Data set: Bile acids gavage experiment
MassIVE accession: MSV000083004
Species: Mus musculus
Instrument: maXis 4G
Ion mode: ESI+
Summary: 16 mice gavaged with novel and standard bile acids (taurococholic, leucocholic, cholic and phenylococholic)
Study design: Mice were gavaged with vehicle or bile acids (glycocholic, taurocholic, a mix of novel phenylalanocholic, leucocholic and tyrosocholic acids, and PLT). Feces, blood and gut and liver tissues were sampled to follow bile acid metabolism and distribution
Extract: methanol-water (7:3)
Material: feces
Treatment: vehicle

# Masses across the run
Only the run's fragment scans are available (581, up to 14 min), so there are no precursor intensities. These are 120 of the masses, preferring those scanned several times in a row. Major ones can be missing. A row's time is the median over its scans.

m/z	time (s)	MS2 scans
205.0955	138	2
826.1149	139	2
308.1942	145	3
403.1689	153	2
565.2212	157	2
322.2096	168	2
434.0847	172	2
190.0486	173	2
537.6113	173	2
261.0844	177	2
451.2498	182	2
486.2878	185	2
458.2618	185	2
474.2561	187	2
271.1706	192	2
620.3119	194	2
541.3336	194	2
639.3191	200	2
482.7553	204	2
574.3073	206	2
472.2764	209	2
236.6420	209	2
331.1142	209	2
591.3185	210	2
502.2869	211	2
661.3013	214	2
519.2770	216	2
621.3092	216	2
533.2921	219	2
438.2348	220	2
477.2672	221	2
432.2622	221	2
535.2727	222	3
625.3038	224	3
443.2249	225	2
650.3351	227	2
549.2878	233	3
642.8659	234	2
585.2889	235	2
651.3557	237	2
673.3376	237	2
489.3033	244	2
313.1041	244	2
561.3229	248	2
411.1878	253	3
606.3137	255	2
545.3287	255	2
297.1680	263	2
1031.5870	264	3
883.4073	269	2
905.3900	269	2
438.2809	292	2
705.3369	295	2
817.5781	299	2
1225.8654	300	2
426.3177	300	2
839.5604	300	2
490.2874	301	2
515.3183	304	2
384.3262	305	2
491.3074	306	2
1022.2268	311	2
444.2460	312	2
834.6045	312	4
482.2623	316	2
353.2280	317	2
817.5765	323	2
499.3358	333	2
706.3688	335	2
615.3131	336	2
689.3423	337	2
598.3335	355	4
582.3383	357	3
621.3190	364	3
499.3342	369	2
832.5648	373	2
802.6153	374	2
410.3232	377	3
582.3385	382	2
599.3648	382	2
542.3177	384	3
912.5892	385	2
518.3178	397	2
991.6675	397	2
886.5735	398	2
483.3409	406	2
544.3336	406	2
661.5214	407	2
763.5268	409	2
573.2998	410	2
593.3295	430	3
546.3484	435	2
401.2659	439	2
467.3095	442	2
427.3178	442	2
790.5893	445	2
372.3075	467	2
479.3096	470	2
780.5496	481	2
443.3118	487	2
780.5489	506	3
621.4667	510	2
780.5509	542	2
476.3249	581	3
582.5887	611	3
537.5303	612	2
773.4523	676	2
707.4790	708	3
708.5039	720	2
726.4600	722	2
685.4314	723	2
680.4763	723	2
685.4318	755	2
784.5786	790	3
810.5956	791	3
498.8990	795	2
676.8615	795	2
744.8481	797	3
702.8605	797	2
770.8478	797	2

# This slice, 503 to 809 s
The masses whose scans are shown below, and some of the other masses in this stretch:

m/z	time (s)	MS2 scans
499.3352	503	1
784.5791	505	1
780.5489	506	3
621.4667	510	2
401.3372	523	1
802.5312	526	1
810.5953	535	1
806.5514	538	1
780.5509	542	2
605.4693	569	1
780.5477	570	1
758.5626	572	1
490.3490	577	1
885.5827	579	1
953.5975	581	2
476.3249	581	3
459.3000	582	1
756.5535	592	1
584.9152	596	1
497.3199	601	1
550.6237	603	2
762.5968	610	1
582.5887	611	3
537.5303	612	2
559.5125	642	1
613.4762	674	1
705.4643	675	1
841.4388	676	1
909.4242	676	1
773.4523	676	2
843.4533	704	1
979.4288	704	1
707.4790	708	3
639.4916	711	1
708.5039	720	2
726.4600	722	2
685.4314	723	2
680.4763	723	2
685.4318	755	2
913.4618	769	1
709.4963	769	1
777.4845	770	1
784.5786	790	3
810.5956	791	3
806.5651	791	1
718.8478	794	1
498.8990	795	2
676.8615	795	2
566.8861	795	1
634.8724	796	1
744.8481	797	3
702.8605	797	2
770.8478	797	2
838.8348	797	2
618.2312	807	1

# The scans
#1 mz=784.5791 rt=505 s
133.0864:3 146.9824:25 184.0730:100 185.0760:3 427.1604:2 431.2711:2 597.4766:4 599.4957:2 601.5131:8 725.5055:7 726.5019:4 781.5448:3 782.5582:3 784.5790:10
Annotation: Lipid PC 36:3 (C44H82NO8P, [M+H]+); chains and positions are not fixed.

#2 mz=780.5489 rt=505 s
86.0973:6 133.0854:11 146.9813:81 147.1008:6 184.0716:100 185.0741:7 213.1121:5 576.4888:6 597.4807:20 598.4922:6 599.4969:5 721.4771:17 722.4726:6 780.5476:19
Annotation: Ion formula probably C42H80NNaO8P+.

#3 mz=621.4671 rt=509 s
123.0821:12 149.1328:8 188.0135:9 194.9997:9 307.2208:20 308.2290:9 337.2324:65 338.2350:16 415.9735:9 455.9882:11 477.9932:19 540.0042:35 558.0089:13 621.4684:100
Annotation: Ion formula probably C35H66NaO7+.

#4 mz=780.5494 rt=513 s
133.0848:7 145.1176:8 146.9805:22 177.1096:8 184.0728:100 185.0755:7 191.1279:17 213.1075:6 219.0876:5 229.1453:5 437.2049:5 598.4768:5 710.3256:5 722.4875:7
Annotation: Probably PC 36:5, C44H78NO8P, as [M+H]+.

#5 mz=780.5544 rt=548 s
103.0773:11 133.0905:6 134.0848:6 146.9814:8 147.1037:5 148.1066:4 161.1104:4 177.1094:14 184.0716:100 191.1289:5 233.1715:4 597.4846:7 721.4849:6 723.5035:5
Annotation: Ion formula probably C44H79NO8P+. A better scan would help confirm this.

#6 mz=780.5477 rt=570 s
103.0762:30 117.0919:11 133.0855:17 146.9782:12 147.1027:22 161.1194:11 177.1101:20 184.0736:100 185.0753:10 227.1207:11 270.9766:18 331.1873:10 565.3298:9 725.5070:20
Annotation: Composition C42H80NNaO8P+; not identified further. This ion alone may not settle the call.

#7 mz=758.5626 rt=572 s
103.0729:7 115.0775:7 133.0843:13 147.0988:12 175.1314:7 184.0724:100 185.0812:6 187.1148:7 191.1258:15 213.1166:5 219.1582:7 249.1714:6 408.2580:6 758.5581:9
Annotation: Fragments are those of a phosphatidylcholine. Mass fits PC 34:2, C42H80NO8P, as [M+H]+.

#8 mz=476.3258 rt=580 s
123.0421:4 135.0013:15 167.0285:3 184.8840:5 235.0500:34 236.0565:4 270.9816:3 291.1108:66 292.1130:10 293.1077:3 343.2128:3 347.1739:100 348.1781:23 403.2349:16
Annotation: Composition C28H47NO3P+; not identified further. A better scan would help confirm this.

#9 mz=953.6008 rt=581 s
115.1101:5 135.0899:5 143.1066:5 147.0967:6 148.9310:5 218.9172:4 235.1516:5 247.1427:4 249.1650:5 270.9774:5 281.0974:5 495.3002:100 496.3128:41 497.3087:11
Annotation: Fragments: 496.3128 C23H46NO10+, 249.1650 C19H21+, 143.1066 C8H15O2+, 135.0899 C6H12N2Na+. Ion formula probably C52H86N2NaO12+.

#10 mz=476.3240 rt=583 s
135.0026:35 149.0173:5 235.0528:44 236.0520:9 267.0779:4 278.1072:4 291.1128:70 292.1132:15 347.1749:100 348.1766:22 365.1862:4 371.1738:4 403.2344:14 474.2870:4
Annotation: Assigned product ions: 347.1749 C20H28O3P+, 291.1128 C16H20O3P+. Tentatively bis(2,4-ditert-butylphenyl) hydrogen phosphite, CC(C)(C)c1ccc(OP(O)Oc2ccc(C(C)(C)C)cc2C(C)(C)C)c(C(C)(C)C)c1 (C28H43O3P, [M+NH4]+).
Possible structures for C28H43O3P [M+NH4]+ (probability):
- 55% bis(2,4-ditert-butylphenyl) hydrogen phosphite, CC(C)(C)c1ccc(OP(O)Oc2ccc(C(C)(C)C)cc2C(C)(C)C)c(C(C)(C)C)c1
- 45% none of these

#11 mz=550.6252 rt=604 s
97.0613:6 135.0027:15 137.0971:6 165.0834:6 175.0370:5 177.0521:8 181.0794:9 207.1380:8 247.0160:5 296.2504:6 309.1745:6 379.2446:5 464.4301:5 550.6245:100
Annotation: Ion formula probably C38H80N+. A better scan would help confirm this.

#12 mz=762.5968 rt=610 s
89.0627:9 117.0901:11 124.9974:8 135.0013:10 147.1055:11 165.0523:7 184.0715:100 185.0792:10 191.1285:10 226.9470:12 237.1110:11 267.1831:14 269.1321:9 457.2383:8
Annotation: Lipid: PC 34:0 (C42H84NO8P, [M+H]+).

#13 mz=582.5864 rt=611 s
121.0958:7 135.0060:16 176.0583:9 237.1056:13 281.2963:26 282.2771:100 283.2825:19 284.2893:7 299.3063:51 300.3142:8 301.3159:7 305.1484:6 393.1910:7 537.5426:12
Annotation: Ion formula probably C36H76N3O2+. A better scan would help confirm this.

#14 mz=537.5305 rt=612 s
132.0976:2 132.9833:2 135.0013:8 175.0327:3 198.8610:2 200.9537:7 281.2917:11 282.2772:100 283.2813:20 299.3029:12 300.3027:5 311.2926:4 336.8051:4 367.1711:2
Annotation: Composition C34H69N2O2+; not identified further. A better scan would help confirm this.

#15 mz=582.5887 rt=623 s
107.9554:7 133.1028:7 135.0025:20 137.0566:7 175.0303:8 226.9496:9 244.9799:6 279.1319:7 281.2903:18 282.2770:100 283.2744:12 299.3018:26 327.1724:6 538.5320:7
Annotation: Ion formula probably C36H76N3O2+. A better scan would help confirm this.

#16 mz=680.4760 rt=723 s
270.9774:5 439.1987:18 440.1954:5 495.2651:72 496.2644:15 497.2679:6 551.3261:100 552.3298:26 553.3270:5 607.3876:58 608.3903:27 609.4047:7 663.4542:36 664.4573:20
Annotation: Mass differences fit NH3 to 663.4542. Ion formula probably C42H67NO4P+.

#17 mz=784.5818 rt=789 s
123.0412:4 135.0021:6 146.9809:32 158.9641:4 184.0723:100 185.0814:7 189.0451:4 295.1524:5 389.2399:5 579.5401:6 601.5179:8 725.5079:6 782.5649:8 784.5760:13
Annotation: Assigned ions: 601.5179 C39H69O4+, 184.0723 C5H15NO4P+. C44H83NO8P+; most likely C44H82NO8P as [M+H]+. No structure assigned.

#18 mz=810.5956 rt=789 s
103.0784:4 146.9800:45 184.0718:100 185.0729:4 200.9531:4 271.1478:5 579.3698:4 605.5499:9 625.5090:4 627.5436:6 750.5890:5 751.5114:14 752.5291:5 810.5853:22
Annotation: Ion formula probably C46H85NO8P+.

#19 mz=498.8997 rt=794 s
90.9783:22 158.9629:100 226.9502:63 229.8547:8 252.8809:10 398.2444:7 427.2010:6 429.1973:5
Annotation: Likely salt cluster ion.

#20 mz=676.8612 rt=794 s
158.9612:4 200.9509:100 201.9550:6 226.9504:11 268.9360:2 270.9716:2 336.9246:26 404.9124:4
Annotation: Likely inorganic or metal-containing ion.

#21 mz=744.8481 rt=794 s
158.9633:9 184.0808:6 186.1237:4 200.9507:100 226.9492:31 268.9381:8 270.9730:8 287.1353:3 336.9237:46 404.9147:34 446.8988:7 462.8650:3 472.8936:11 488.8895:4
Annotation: Likely salt cluster ion: C8H13O22PNa11+.

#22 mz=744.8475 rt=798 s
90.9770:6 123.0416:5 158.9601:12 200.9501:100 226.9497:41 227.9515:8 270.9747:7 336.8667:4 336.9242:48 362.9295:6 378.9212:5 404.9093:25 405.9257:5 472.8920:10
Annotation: Likely salt cluster ion: C8H13O22PNa11+.

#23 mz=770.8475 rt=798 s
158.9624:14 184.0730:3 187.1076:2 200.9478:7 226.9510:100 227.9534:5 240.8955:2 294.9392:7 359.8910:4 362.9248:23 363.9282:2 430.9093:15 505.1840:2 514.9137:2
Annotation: Likely salt cluster ion. A better scan would help confirm this.

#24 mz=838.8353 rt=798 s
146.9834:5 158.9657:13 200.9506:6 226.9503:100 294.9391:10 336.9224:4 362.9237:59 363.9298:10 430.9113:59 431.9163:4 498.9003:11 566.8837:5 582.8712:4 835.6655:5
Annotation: Likely salt cluster ion.

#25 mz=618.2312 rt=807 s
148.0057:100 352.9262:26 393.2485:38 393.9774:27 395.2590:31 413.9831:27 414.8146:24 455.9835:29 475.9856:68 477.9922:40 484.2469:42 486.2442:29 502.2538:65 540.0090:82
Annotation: C26H45NNaO10S2+; most likely C26H45NO10S2 as [M+Na]+. No structure assigned. Class: Steroids and steroid derivatives. A better scan would help confirm this.
Possible structures for C26H45NO10S2 [M+Na]+ (probability):
- 17% 3-Sulfocholyltaurine, CC(CCC(=O)NCCS(=O)(=O)O)C1CCC2C3C(O)CC4CC(OS(=O)(=O)O)CCC4(C)C3CC(O)C12C
- 3% CC(CCC(=O)NCCS(=O)(=O)O)C1CCC2C3C(OS(=O)(=O)O)CC4CC(O)CCC4(C)C3CC(O)C12C
- 80% none of these

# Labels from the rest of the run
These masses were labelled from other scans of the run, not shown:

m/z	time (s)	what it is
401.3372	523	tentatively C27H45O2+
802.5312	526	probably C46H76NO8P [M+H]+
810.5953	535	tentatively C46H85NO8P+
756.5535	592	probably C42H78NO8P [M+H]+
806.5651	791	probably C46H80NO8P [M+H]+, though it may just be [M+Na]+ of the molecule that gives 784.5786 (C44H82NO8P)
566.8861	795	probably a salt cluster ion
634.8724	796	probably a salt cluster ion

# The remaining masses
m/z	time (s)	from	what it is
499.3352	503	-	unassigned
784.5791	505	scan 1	PC 36:3, C44H82NO8P [M+H]+
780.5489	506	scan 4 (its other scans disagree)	likely PC 36:5, C44H78NO8P [M+H]+
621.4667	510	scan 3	tentatively C35H66NaO7+
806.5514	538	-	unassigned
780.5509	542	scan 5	tentatively C44H79NO8P+
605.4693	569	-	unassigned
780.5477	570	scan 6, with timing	probably [M+Na]+ of the molecule that gives 758.5626 (PC 34:2)
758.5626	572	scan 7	PC 34:2, C42H80NO8P [M+H]+
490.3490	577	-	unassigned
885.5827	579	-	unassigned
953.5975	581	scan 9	tentatively C52H86N2NaO12+
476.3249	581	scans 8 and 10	tentatively bis(2,4-ditert-butylphenyl) hydrogen phosphite, C28H43O3P [M+NH4]+, usually a lab contaminant
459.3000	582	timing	probably [M+H]+ of the molecule that gives 476.3249 (C28H43O3P), usually a lab contaminant
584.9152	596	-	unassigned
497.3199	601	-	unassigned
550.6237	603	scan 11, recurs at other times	tentatively C38H80N+ (perhaps background, or a peak's tail)
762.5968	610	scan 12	PC 34:0, C42H84NO8P [M+H]+
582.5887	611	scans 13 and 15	tentatively C36H76N3O2+
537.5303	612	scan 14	probably C34H69N2O2+
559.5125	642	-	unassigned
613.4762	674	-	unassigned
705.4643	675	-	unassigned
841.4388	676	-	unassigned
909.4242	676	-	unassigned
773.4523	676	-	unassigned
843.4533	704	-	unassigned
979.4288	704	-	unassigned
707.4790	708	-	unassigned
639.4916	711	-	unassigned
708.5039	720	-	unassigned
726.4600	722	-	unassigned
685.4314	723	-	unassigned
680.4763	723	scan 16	tentatively C42H67NO4P+
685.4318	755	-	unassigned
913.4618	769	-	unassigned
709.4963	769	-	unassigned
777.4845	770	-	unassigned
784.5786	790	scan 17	probably C44H82NO8P [M+H]+
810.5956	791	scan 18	tentatively C46H85NO8P+
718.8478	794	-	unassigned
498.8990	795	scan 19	probably a salt cluster ion
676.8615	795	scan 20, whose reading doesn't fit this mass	unassigned
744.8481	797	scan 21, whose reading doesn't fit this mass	unassigned
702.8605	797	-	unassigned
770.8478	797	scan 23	probably a salt cluster ion
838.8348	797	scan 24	probably a salt cluster ion
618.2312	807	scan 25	probably C26H45NO10S2 [M+Na]+

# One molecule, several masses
- At 572 s, 2 masses probably come from one molecule, PC 34:2 (C42H80NO8P): 758.5626 [M+H]+ and 780.5477 [M+Na]+.
- At 581 s, 2 masses probably come from one molecule, tentatively bis(2,4-ditert-butylphenyl) hydrogen phosphite (C28H43O3P), usually a lab contaminant: 476.3249 [M+NH4]+ and 459.3000 [M+H]+.